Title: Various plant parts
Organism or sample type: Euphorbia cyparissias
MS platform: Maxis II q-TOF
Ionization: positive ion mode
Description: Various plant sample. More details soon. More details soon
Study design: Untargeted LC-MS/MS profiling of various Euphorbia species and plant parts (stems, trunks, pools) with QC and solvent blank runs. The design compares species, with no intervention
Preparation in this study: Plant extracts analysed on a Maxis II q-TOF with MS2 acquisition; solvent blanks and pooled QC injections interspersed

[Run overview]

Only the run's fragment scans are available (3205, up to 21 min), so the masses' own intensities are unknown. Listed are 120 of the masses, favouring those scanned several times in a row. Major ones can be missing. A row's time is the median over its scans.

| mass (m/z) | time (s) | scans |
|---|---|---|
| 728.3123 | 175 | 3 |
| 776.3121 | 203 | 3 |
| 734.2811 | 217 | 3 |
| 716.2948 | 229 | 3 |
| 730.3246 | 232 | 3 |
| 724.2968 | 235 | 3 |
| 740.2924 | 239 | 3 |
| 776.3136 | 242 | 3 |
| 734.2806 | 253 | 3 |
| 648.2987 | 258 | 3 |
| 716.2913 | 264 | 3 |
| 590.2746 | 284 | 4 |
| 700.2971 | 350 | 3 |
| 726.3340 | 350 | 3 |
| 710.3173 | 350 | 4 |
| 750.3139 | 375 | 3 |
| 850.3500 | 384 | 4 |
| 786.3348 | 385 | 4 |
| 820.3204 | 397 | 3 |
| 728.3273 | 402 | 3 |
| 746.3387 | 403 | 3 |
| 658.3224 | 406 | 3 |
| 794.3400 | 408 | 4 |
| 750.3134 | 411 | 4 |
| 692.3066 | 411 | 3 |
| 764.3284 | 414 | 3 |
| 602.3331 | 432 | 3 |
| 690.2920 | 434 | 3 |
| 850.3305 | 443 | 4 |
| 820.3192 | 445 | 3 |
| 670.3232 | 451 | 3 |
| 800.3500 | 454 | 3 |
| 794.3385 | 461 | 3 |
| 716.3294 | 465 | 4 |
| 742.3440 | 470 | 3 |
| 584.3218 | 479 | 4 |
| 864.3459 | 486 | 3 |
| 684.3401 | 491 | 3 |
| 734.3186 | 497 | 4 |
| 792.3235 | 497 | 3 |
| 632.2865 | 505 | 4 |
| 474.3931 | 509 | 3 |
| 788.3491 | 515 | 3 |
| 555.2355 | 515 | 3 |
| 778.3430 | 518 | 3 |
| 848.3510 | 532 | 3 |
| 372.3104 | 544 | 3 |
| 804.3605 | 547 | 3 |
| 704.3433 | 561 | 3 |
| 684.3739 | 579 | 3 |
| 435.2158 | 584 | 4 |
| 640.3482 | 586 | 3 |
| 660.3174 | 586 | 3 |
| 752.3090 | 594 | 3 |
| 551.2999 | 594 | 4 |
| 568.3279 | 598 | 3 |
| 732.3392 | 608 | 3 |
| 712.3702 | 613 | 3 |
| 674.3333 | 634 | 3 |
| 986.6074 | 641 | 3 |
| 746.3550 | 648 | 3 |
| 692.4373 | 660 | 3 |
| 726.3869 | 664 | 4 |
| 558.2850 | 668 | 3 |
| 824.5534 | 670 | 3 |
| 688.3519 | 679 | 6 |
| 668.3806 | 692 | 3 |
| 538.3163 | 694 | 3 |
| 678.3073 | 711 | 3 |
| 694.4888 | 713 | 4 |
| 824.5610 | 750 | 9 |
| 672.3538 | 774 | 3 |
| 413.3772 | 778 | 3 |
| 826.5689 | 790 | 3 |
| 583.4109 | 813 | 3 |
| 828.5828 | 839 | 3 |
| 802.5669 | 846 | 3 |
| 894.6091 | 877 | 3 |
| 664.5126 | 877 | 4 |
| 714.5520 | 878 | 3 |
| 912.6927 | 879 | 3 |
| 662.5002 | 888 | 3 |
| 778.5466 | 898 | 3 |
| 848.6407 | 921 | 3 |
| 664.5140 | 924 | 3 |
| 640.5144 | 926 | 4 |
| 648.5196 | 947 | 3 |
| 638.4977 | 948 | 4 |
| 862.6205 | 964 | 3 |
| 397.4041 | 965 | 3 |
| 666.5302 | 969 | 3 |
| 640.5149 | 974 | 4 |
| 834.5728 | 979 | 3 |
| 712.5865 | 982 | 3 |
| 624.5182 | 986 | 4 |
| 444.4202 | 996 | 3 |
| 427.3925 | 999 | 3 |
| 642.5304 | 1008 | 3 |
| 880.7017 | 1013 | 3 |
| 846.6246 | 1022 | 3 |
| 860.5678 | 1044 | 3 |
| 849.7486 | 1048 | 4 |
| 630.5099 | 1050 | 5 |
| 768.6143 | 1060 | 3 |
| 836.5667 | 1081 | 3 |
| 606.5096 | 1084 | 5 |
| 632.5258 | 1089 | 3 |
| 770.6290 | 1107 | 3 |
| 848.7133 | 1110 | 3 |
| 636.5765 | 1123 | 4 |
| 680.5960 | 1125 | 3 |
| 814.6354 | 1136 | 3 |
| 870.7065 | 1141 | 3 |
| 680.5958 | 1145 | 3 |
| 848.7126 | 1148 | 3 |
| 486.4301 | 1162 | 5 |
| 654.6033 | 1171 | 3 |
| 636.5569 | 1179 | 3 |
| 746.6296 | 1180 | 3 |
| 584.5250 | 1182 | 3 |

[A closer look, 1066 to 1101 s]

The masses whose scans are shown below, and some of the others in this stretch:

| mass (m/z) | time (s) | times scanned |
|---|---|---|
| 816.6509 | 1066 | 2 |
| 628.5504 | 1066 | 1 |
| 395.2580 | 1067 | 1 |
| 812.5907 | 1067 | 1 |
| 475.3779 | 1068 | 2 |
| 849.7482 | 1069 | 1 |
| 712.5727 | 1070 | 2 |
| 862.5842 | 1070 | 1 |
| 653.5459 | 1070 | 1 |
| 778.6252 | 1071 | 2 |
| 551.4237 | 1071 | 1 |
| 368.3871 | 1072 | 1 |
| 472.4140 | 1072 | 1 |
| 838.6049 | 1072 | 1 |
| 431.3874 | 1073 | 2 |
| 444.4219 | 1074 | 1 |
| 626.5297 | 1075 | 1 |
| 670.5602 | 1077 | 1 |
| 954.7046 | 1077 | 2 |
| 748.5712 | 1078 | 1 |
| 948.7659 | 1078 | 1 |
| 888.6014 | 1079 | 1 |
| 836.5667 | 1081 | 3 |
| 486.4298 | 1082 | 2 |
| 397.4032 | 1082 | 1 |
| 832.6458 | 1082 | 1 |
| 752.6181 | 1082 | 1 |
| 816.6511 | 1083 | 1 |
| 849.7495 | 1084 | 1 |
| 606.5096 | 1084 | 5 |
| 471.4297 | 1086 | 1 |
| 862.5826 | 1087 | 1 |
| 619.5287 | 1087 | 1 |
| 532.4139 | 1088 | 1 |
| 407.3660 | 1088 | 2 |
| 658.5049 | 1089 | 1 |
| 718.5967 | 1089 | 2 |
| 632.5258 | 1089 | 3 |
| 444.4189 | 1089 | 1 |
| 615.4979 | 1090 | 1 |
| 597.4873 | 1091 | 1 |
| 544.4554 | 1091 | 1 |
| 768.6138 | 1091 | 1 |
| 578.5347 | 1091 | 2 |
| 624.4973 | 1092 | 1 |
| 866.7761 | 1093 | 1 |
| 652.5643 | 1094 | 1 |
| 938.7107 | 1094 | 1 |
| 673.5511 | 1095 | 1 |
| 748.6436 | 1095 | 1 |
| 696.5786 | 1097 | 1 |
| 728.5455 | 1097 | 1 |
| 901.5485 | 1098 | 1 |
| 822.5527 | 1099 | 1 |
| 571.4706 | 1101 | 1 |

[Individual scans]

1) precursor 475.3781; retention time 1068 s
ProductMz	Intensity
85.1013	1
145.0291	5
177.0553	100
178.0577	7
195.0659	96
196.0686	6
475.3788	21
Tentatively icosyl (E)-3-(4-hydroxy-3-methoxyphenyl)prop-2-enoate, CCCCCCCCCCCCCCCCCCCCOC(=O)C=Cc1ccc(O)c(OC)c1 or a related isomer (C30H50O4, [M+H]+). Estimated probability 0.66. Class: Cinnamic acids and derivatives.
Peaks:
- 145.0291 C9H5O2+
- 177.0553 C10H9O3+
- 195.0659 C10H11O4+
- 475.3788 C30H51O4+ (precursor)

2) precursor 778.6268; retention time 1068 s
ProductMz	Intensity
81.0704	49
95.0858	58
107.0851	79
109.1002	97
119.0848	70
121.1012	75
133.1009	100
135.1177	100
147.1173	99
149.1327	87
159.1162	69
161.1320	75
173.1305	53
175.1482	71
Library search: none. No confident formula. Small ions: 149.1327 C11H17+, 147.1173 C11H15+, 135.1177 C10H15+, 133.1009 C10H13+, 121.1012 C9H13+, 107.0851 C8H11+, 95.0858 C7H11+, 81.0704 C6H9+.

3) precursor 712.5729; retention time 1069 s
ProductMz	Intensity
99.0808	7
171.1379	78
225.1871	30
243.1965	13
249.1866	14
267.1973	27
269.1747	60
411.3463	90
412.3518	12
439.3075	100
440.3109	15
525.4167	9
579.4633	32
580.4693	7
Likely formula C41H74O8 ([M+NH4]+, ion C41H78NO8+). Estimated probability 0.89.
Peaks:
- 99.0808 C6H11O+
- 171.1379 C10H19O2+
- 243.1965 C14H27O3+
- 249.1866 C16H25O2+
- 267.1973 C16H27O3+
- 269.1747 C15H25O4+
- 411.3463 C25H47O4+
- 439.3075 C25H43O6+
- 525.4167 C31H57O6+
- 579.4633 C35H63O6+

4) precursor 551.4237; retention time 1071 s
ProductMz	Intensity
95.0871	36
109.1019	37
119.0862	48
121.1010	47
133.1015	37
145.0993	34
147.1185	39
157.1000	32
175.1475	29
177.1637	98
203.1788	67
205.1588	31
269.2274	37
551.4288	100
Tentative composition C40H55O+. Estimated probability 0.69. Class: Prenol lipids.
Peaks:
- 109.1019 C8H13+
- 119.0862 C9H11+
- 121.1010 C9H13+
- 133.1015 C10H13+
- 157.1000 C12H13+
- 175.1475 C13H19+
- 177.1637 C13H21+
- 203.1788 C15H23+
- 205.1588 C14H21O+
- 269.2274 C20H29+
- 551.4288 C40H55O+ (precursor)

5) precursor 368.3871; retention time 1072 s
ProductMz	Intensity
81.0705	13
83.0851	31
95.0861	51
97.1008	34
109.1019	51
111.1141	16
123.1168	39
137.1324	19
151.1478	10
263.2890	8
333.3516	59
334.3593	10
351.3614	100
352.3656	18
Likely formula C24H46O ([M+NH4]+, ion C24H50NO+). Estimated probability 0.86.
Candidates for C24H46O [M+NH4]+, with the chance of each:
- 0.17 CCCCCCCCC=CCCCCCCCCCCCCC(C)=O (in silico)
- 0.03 CC(=O)CCCCCCCCCCCCCCCCCCC=C(C)C (in silico)
- 0.80 none of these
Peaks:
- 81.0705 C6H9+
- 83.0851 C6H11+
- 95.0861 C7H11+
- 97.1008 C7H13+
- 109.1019 C8H13+
- 123.1168 C9H15+
- 137.1324 C10H17+
- 151.1478 C11H19+
- 333.3516 C24H45+
- 351.3614 C24H47O+

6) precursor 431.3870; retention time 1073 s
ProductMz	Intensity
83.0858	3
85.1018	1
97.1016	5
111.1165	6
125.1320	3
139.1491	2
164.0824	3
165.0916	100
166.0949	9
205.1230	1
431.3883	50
Neutral formula C29H50O2 ([M+H]+); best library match alpha-Tocopherol, SMILES Cc1c(C)c2c(c(C)c1O)CCC(C)(CCCC(C)CCCC(C)CCCC(C)C)O2. Chain isomers are possible. Compound class: Lipids and lipid-like molecules > Prenol lipids.
Peaks:
- 83.0858 C6H11+
- 97.1016 C7H13+
- 111.1165 C8H15+
- 125.1320 C9H17+
- 165.0916 C10H13O2+
- 431.3883 C29H51O2+ (precursor)

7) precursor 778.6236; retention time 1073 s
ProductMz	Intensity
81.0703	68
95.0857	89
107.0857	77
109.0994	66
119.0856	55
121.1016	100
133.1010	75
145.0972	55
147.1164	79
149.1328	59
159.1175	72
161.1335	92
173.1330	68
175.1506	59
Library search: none. No confident formula. Small ions: 173.1330 C13H17+, 161.1335 C12H17+, 159.1175 C12H15+, 149.1328 C11H17+, 147.1164 C11H15+, 133.1010 C10H13+, 121.1016 C9H13+, 119.0856 C9H11+, 107.0857 C8H11+, 95.0857 C7H11+, 81.0703 C6H9+.

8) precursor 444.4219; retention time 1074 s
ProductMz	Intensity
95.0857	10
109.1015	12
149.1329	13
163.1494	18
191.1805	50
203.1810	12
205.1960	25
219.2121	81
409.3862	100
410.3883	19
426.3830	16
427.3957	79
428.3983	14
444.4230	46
Tentative composition C30H54NO+. A better scan would help confirm this. Estimated probability 0.86.
Candidates for C30H50O [M+NH4]+, with the chance of each:
- 0.18 beta-amyrin, CC1(C)CCC2(C)CCC3(C)C(=CCC4C5(C)CCC(O)C(C)(C)C5CCC43C)C2C1
- 0.03 CC(C)C1=C2CCC3(C)C(CCC4C5(C)CCC(O)C(C)(C)C5CCC43C)C2(C)CC1
- 0.79 none of these
Peaks:
- 95.0857 C7H11+
- 109.1015 C8H13+
- 149.1329 C11H17+
- 163.1494 C12H19+
- 191.1805 C14H23+
- 203.1810 C15H23+
- 205.1960 C15H25+
- 219.2121 C16H27+
- 426.3830 C30H50O+•
- 427.3957 C30H51O+
- 444.4230 C30H54NO+ (precursor)

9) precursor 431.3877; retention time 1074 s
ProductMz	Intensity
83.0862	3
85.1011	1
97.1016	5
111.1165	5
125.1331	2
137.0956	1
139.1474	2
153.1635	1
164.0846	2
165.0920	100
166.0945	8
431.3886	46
Putatively alpha-Tocopherol (C29H50O2, [M+H]+): Cc1c(C)c2c(c(C)c1O)CCC(C)(CCCC(C)CCCC(C)CCCC(C)C)O2 Branching and double-bond position are not determined by this spectrum. Class: Lipids and lipid-like molecules > Prenol lipids.
Peaks:
- 83.0862 C6H11+
- 97.1016 C7H13+
- 111.1165 C8H15+
- 125.1331 C9H17+
- 165.0920 C10H13O2+
- 431.3886 C29H51O2+ (precursor)

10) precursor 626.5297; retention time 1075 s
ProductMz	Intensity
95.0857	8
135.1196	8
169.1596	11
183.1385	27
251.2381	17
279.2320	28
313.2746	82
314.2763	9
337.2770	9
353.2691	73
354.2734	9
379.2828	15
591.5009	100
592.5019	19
Tentative composition C37H72NO6+.
Peaks:
- 95.0857 C7H11+
- 169.1596 C11H21O+
- 183.1385 C11H19O2+
- 251.2381 C17H31O+
- 279.2320 C18H31O2+
- 313.2746 C19H37O3+
- 353.2691 C21H37O4+
- 591.5009 C37H67O5+

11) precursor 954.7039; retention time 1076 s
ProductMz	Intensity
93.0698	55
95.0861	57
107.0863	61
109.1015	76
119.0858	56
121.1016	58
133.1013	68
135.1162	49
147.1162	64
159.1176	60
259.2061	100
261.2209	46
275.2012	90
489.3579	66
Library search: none. No confident formula. Small ions: 159.1176 C12H15+, 133.1013 C10H13+, 121.1016 C9H13+, 119.0858 C9H11+, 109.1015 C8H13+, 107.0863 C8H11+, 95.0861 C7H11+, 93.0698 C7H9+.

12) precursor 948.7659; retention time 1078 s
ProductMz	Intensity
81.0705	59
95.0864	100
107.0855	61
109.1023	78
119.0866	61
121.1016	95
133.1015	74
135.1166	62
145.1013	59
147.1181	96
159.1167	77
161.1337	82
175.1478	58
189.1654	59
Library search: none. No confident formula. Small ions: 161.1337 C12H17+, 159.1167 C12H15+, 147.1181 C11H15+, 145.1013 C11H13+, 135.1166 C10H15+, 133.1015 C10H13+, 121.1016 C9H13+, 119.0866 C9H11+, 109.1023 C8H13+, 107.0855 C8H11+, 95.0864 C7H11+, 81.0705 C6H9+.

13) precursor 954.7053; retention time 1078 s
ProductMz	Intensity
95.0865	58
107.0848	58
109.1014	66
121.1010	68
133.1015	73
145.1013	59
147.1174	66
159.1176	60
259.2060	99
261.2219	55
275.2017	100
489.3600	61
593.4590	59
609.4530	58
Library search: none. No confident formula. Small ions: 159.1176 C12H15+, 147.1174 C11H15+, 145.1013 C11H13+, 133.1015 C10H13+, 121.1010 C9H13+, 109.1014 C8H13+, 95.0865 C7H11+.

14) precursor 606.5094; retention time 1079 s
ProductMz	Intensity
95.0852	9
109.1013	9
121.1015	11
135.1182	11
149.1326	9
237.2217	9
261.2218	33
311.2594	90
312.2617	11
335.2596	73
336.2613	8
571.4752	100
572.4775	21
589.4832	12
Level 3: DG 16:1_18:3 | C37H64O5 | [M+NH4]+. Chain lengths come from the fragments; sn-positions and double-bond positions are open.
Peaks:
- 95.0852 C7H11+
- 109.1013 C8H13+
- 121.1015 C9H13+
- 149.1326 C11H17+
- 237.2217 C16H29O+
- 261.2218 C18H29O+
- 311.2594 C19H35O3+
- 335.2596 C21H35O3+
- 571.4752 C37H63O4+
- 589.4832 C37H65O5+

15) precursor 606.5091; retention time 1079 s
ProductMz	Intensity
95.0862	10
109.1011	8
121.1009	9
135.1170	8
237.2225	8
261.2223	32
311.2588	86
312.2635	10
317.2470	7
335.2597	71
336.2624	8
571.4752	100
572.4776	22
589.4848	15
[M+NH4]+ of DG 16:1_18:3, C37H64O5 (rule-based lipid annotation).
Peaks:
- 95.0862 C7H11+
- 109.1011 C8H13+
- 121.1009 C9H13+
- 135.1170 C10H15+
- 237.2225 C16H29O+
- 261.2223 C18H29O+
- 311.2588 C19H35O3+
- 317.2470 C21H33O2+
- 335.2597 C21H35O3+
- 571.4752 C37H63O4+
- 589.4848 C37H65O5+

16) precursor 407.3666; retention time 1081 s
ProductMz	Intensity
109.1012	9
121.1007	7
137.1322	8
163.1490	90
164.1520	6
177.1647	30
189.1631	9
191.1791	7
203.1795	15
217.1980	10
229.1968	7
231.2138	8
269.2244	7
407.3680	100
Composition C30H47+; not identified further. Estimated probability 0.96.
Candidates for C30H50O2 [M+H-2H2O]+, with the chance of each:
- 0.13 Betulin, C=C(C)C1CCC2(CO)CCC3(C)C(CCC4C5(C)CCC(O)C(C)(C)C5CCC43C)C12
- 0.87 none of these
Peaks:
- 109.1012 C8H13+
- 121.1007 C9H13+
- 137.1322 C10H17+
- 163.1490 C12H19+
- 177.1647 C13H21+
- 189.1631 C14H21+
- 191.1791 C14H23+
- 203.1795 C15H23+
- 229.1968 C17H25+
- 269.2244 C20H29+
- 407.3680 C30H47+ (precursor)

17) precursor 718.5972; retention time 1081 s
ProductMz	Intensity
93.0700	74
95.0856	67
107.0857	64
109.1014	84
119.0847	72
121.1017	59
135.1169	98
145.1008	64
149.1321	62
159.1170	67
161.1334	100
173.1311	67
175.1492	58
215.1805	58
Likely formula C44H76O6 ([M+NH4]+, ion C44H80NO6+). Estimated probability 0.78.
Peaks:
- 93.0700 C7H9+
- 95.0856 C7H11+
- 107.0857 C8H11+
- 109.1014 C8H13+
- 119.0847 C9H11+
- 121.1017 C9H13+
- 135.1169 C10H15+
- 145.1008 C11H13+
- 149.1321 C11H17+
- 159.1170 C12H15+
- 161.1334 C12H17+
- 175.1492 C13H19+
- 215.1805 C16H23+

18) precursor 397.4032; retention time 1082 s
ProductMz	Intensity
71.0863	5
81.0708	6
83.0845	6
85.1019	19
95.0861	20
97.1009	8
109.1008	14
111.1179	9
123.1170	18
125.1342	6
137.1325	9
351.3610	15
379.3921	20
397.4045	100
Composition C26H53O2+; not identified further. Estimated probability 0.93.
Peaks:
- 71.0863 C5H11+
- 81.0708 C6H9+
- 83.0845 C6H11+
- 85.1019 C6H13+
- 95.0861 C7H11+
- 97.1009 C7H13+
- 109.1008 C8H13+
- 111.1179 C8H15+
- 123.1170 C9H15+
- 137.1325 C10H17+
- 351.3610 C24H47O+
- 379.3921 C26H51O+
- 397.4045 C26H53O2+ (precursor)

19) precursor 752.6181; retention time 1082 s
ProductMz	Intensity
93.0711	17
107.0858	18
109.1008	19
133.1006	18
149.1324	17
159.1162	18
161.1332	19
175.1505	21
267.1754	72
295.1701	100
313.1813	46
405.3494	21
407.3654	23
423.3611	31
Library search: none. No confident formula. Small ions: 161.1332 C12H17+, 149.1324 C11H17+, 109.1008 C8H13+, 107.0858 C8H11+, 93.0711 C7H9+.

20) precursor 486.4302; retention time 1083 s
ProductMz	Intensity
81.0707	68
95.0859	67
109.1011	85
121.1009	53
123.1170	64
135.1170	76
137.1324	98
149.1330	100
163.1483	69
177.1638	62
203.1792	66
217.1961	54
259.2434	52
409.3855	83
Likely formula C32H52O2 ([M+NH4]+, ion C32H56NO2+). Estimated probability 0.94. Class: Prenol lipids.
Peaks:
- 81.0707 C6H9+
- 95.0859 C7H11+
- 109.1011 C8H13+
- 121.1009 C9H13+
- 123.1170 C9H15+
- 135.1170 C10H15+
- 137.1324 C10H17+
- 149.1330 C11H17+
- 163.1483 C12H19+
- 177.1638 C13H21+
- 203.1792 C15H23+
- 217.1961 C16H25+
- 259.2434 C19H31+
- 409.3855 C30H49+

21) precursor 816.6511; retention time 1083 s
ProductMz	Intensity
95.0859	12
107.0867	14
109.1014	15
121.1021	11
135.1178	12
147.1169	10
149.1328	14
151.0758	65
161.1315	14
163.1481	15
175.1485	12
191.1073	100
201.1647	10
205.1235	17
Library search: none. No confident formula. Small ions: 163.1481 C12H19+, 149.1328 C11H17+, 147.1169 C11H15+, 135.1178 C10H15+, 121.1021 C9H13+, 109.1014 C8H13+, 107.0867 C8H11+, 95.0859 C7H11+.

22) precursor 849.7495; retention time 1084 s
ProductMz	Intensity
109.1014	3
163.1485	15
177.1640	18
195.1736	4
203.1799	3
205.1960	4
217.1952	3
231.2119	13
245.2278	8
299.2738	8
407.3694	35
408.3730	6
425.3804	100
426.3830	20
Tentative composition C60H97O2+. A better scan would help confirm this. Estimated probability 0.82.
Peaks:
- 163.1485 C12H19+
- 177.1640 C13H21+
- 195.1736 C13H23O+
- 205.1960 C15H25+
- 231.2119 C17H27+
- 245.2278 C18H29+
- 299.2738 C22H35+
- 407.3694 C30H47+
- 425.3804 C30H49O+

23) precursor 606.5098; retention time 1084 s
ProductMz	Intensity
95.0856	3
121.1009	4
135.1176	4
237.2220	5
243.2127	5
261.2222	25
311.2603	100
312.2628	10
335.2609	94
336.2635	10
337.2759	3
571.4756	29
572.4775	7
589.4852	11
Composition C37H68NO5+; not identified further. Estimated probability 1.00.
Peaks:
- 121.1009 C9H13+
- 135.1176 C10H15+
- 237.2220 C16H29O+
- 261.2222 C18H29O+
- 571.4756 C37H63O4+
- 589.4852 C37H65O5+

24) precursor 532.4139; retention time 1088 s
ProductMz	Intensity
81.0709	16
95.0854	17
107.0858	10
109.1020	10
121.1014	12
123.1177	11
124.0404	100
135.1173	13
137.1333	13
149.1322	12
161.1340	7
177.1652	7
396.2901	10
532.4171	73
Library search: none. No confident formula. Small ions: 149.1322 C11H17+, 137.1333 C10H17+, 135.1173 C10H15+, 124.0404 C6H6NO2+, 123.1177 C9H15+, 121.1014 C9H13+, 109.1020 C8H13+, 107.0858 C8H11+, 95.0854 C7H11+, 81.0709 C6H9+.

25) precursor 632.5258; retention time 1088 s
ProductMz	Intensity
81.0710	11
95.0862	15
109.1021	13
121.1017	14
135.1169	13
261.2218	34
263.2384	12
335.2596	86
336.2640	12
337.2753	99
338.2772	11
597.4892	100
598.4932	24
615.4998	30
Level 3: DG 18:2_18:3 | C39H66O5 | [M+NH4]+. Chain lengths come from the fragments; sn-positions and double-bond positions are open.
Peaks:
- 81.0710 C6H9+
- 95.0862 C7H11+
- 109.1021 C8H13+
- 121.1017 C9H13+
- 135.1169 C10H15+
- 261.2218 C18H29O+
- 263.2384 C18H31O+
- 335.2596 C21H35O3+
- 337.2753 C21H37O3+
- 597.4892 C39H65O4+
- 615.4998 C39H67O5+

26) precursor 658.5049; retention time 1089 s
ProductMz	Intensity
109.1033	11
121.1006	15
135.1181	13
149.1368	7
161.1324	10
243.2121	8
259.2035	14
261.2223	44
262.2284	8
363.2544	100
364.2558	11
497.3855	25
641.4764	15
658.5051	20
Likely formula C40H64O6 ([M+NH4]+, ion C40H68NO6+). Estimated probability 0.97.
Peaks:
- 121.1006 C9H13+
- 135.1181 C10H15+
- 161.1324 C12H17+
- 243.2121 C18H27+
- 261.2223 C18H29O+
- 363.2544 C22H35O4+
- 497.3855 C29H53O6+
- 641.4764 C40H65O6+
- 658.5051 C40H68NO6+ (precursor)

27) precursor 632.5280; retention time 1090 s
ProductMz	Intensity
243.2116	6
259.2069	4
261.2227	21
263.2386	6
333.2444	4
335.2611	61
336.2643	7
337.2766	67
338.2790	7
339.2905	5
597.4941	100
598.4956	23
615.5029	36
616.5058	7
Composition C39H70NO5+; not identified further. Estimated probability 1.00. Class: Glycerolipids.
Peaks:
- 243.2116 C18H27+
- 259.2069 C18H27O+
- 261.2227 C18H29O+
- 263.2386 C18H31O+
- 333.2444 C21H33O3+
- 335.2611 C24H33N+•
- 337.2766 C24H35N+•
- 339.2905 C21H39O3+
- 615.5029 C39H67O5+

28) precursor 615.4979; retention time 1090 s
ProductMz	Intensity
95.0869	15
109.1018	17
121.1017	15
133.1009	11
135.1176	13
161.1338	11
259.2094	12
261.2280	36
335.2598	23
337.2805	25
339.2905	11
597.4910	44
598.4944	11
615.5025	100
Comes out with scan 25, and the two masses fit one molecule, C39H66O5, as [M+NH4]+ there and [M+H]+ here. That would make the ion C39H67O5+.
Peaks:
- 109.1018 C8H13+
- 121.1017 C9H13+
- 133.1009 C10H13+
- 135.1176 C10H15+
- 161.1338 C12H17+
- 335.2598 C21H35O3+
- 339.2905 C21H39O3+
- 597.4910 C39H65O4+
- 615.5025 C39H67O5+ (precursor)

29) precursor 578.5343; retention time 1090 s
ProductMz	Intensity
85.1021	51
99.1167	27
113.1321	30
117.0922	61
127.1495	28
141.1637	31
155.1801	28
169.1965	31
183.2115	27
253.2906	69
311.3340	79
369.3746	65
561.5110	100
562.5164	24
Likely formula C33H68O6 ([M+NH4]+, ion C33H72NO6+). Estimated probability 0.92. Class: Organooxygen compounds.
Candidates for C33H68O6 [M+NH4]+, with the chance of each:
- 0.10 CCCCCCCCCCCCCCCCCCOCC(C)OCC(C)OCC(C)OCC(C)OCC(C)O
- 0.90 none of these
Peaks:
- 85.1021 C6H13+
- 99.1167 C7H15+
- 113.1321 C8H17+
- 117.0922 C6H13O2+
- 141.1637 C10H21+
- 155.1801 C11H23+
- 183.2115 C13H27+
- 253.2906 C18H37+
- 561.5110 C33H69O6+

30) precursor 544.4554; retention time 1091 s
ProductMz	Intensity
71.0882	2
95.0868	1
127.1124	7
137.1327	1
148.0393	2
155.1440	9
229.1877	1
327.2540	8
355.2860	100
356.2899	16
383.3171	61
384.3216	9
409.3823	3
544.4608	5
Likely formula C31H58O6 ([M+NH4]+, ion C31H62NO6+). Estimated probability 0.98. Class: Glycerolipids.
Peaks:
- 127.1124 C8H15O+
- 155.1440 C10H19O+
- 327.2540 C19H35O4+
- 355.2860 C21H39O4+
- 383.3171 C23H43O4+
- 544.4608 C31H62NO6+ (precursor)

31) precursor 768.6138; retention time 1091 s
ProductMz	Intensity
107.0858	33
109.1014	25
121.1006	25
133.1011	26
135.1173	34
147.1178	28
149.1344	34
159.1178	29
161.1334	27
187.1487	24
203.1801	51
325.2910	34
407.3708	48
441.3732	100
Likely formula C48H78O6 ([M+NH4]+, ion C48H82NO6+). Estimated probability 0.87.
Peaks:
- 107.0858 C8H11+
- 109.1014 C8H13+
- 121.1006 C9H13+
- 133.1011 C10H13+
- 135.1173 C10H15+
- 147.1178 C11H15+
- 159.1178 C12H15+
- 161.1334 C12H17+
- 187.1487 C14H19+
- 203.1801 C15H23+
- 325.2910 C24H37+
- 441.3732 C30H49O2+

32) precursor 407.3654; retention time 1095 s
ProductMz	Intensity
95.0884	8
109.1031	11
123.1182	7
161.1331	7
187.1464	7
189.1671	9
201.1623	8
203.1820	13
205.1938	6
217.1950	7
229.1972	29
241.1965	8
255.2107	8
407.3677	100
Composition C30H47+; not identified further. A better scan would help confirm this.

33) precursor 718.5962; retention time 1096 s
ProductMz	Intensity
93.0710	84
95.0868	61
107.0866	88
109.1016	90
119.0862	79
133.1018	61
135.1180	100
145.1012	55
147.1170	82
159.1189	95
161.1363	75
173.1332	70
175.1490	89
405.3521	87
Composition C44H80NO6+; not identified further. Estimated probability 0.94.
Peaks:
- 93.0710 C7H9+
- 95.0868 C7H11+
- 107.0866 C8H11+
- 109.1016 C8H13+
- 119.0862 C9H11+
- 133.1018 C10H13+
- 135.1180 C10H15+
- 145.1012 C11H13+
- 147.1170 C11H15+
- 173.1332 C13H17+
- 175.1490 C13H19+

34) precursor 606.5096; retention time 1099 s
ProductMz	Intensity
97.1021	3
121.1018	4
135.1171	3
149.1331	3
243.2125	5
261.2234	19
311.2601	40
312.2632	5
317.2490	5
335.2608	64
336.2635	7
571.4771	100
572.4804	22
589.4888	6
Composition C37H68NO5+; not identified further.

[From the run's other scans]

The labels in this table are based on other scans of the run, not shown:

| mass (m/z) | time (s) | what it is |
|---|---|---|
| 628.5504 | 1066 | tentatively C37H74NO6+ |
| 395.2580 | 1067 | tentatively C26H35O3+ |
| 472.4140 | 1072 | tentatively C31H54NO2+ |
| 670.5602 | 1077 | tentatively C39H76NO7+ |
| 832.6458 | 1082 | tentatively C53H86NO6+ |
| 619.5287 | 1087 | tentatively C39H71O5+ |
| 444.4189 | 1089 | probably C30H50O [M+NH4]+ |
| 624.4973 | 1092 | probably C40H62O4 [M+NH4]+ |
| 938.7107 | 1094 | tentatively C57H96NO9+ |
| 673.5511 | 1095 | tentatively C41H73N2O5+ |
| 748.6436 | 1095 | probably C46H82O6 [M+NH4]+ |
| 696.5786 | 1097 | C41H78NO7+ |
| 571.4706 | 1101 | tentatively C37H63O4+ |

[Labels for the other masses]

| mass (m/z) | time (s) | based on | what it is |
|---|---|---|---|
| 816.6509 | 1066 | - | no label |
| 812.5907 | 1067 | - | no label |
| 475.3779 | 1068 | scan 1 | tentatively icosyl (E)-3-(4-hydroxy-3-methoxyphenyl)prop-2-enoate or an isomer, C30H50O4 [M+H]+ |
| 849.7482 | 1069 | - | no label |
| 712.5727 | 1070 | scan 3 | probably C41H74O8 [M+NH4]+ |
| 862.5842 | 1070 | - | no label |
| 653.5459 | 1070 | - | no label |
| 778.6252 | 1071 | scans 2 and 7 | no label |
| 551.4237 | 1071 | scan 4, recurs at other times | tentatively C40H55O+ (perhaps background, or a peak's tail) |
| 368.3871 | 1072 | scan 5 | probably C24H46O [M+NH4]+ |
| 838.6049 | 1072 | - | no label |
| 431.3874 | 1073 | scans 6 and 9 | putatively alpha-Tocopherol or an isomer, C29H50O2 [M+H]+ |
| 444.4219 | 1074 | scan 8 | tentatively C30H54NO+ |
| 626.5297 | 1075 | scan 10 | tentatively C37H72NO6+ |
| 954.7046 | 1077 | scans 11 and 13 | no label |
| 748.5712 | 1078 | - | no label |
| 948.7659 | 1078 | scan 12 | no label |
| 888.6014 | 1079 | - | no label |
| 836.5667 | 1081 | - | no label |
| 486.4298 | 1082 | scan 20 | probably C32H52O2 [M+NH4]+ |
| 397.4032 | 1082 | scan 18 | C26H53O2+ |
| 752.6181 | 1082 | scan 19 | no label |
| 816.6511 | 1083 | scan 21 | no label |
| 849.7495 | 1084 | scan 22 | tentatively C60H97O2+ |
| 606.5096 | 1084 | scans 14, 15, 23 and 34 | DG 16:1_18:3, C37H64O5 [M+NH4]+ |
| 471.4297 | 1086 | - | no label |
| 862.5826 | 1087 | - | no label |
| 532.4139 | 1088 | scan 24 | no label |
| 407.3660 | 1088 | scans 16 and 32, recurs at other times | C30H47+ (perhaps background, or a peak's tail) |
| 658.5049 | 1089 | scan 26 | probably C40H64O6 [M+NH4]+ |
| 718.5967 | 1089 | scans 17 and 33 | probably C44H76O6 [M+NH4]+ |
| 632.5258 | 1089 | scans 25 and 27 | DG 18:2_18:3, C39H66O5 [M+NH4]+ |
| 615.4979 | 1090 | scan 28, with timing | probably [M+H]+ of the molecule that gives 632.5258 (DG 18:2_18:3) |
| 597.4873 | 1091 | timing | probably [M+H-H2O]+ of the molecule that gives 632.5258 (DG 18:2_18:3) |
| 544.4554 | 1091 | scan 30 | probably C31H58O6 [M+NH4]+ |
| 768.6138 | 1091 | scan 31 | probably C48H78O6 [M+NH4]+ |
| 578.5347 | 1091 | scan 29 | probably C33H68O6 [M+NH4]+ |
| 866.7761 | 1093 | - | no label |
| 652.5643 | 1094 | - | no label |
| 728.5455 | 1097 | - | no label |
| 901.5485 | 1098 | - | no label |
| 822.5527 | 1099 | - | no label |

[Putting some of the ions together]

- At 1089 s, 3 masses probably come from one molecule, DG 18:2_18:3 (C39H66O5): 632.5258 [M+NH4]+, 615.4979 [M+H]+ and 597.4873 [M+H-H2O]+.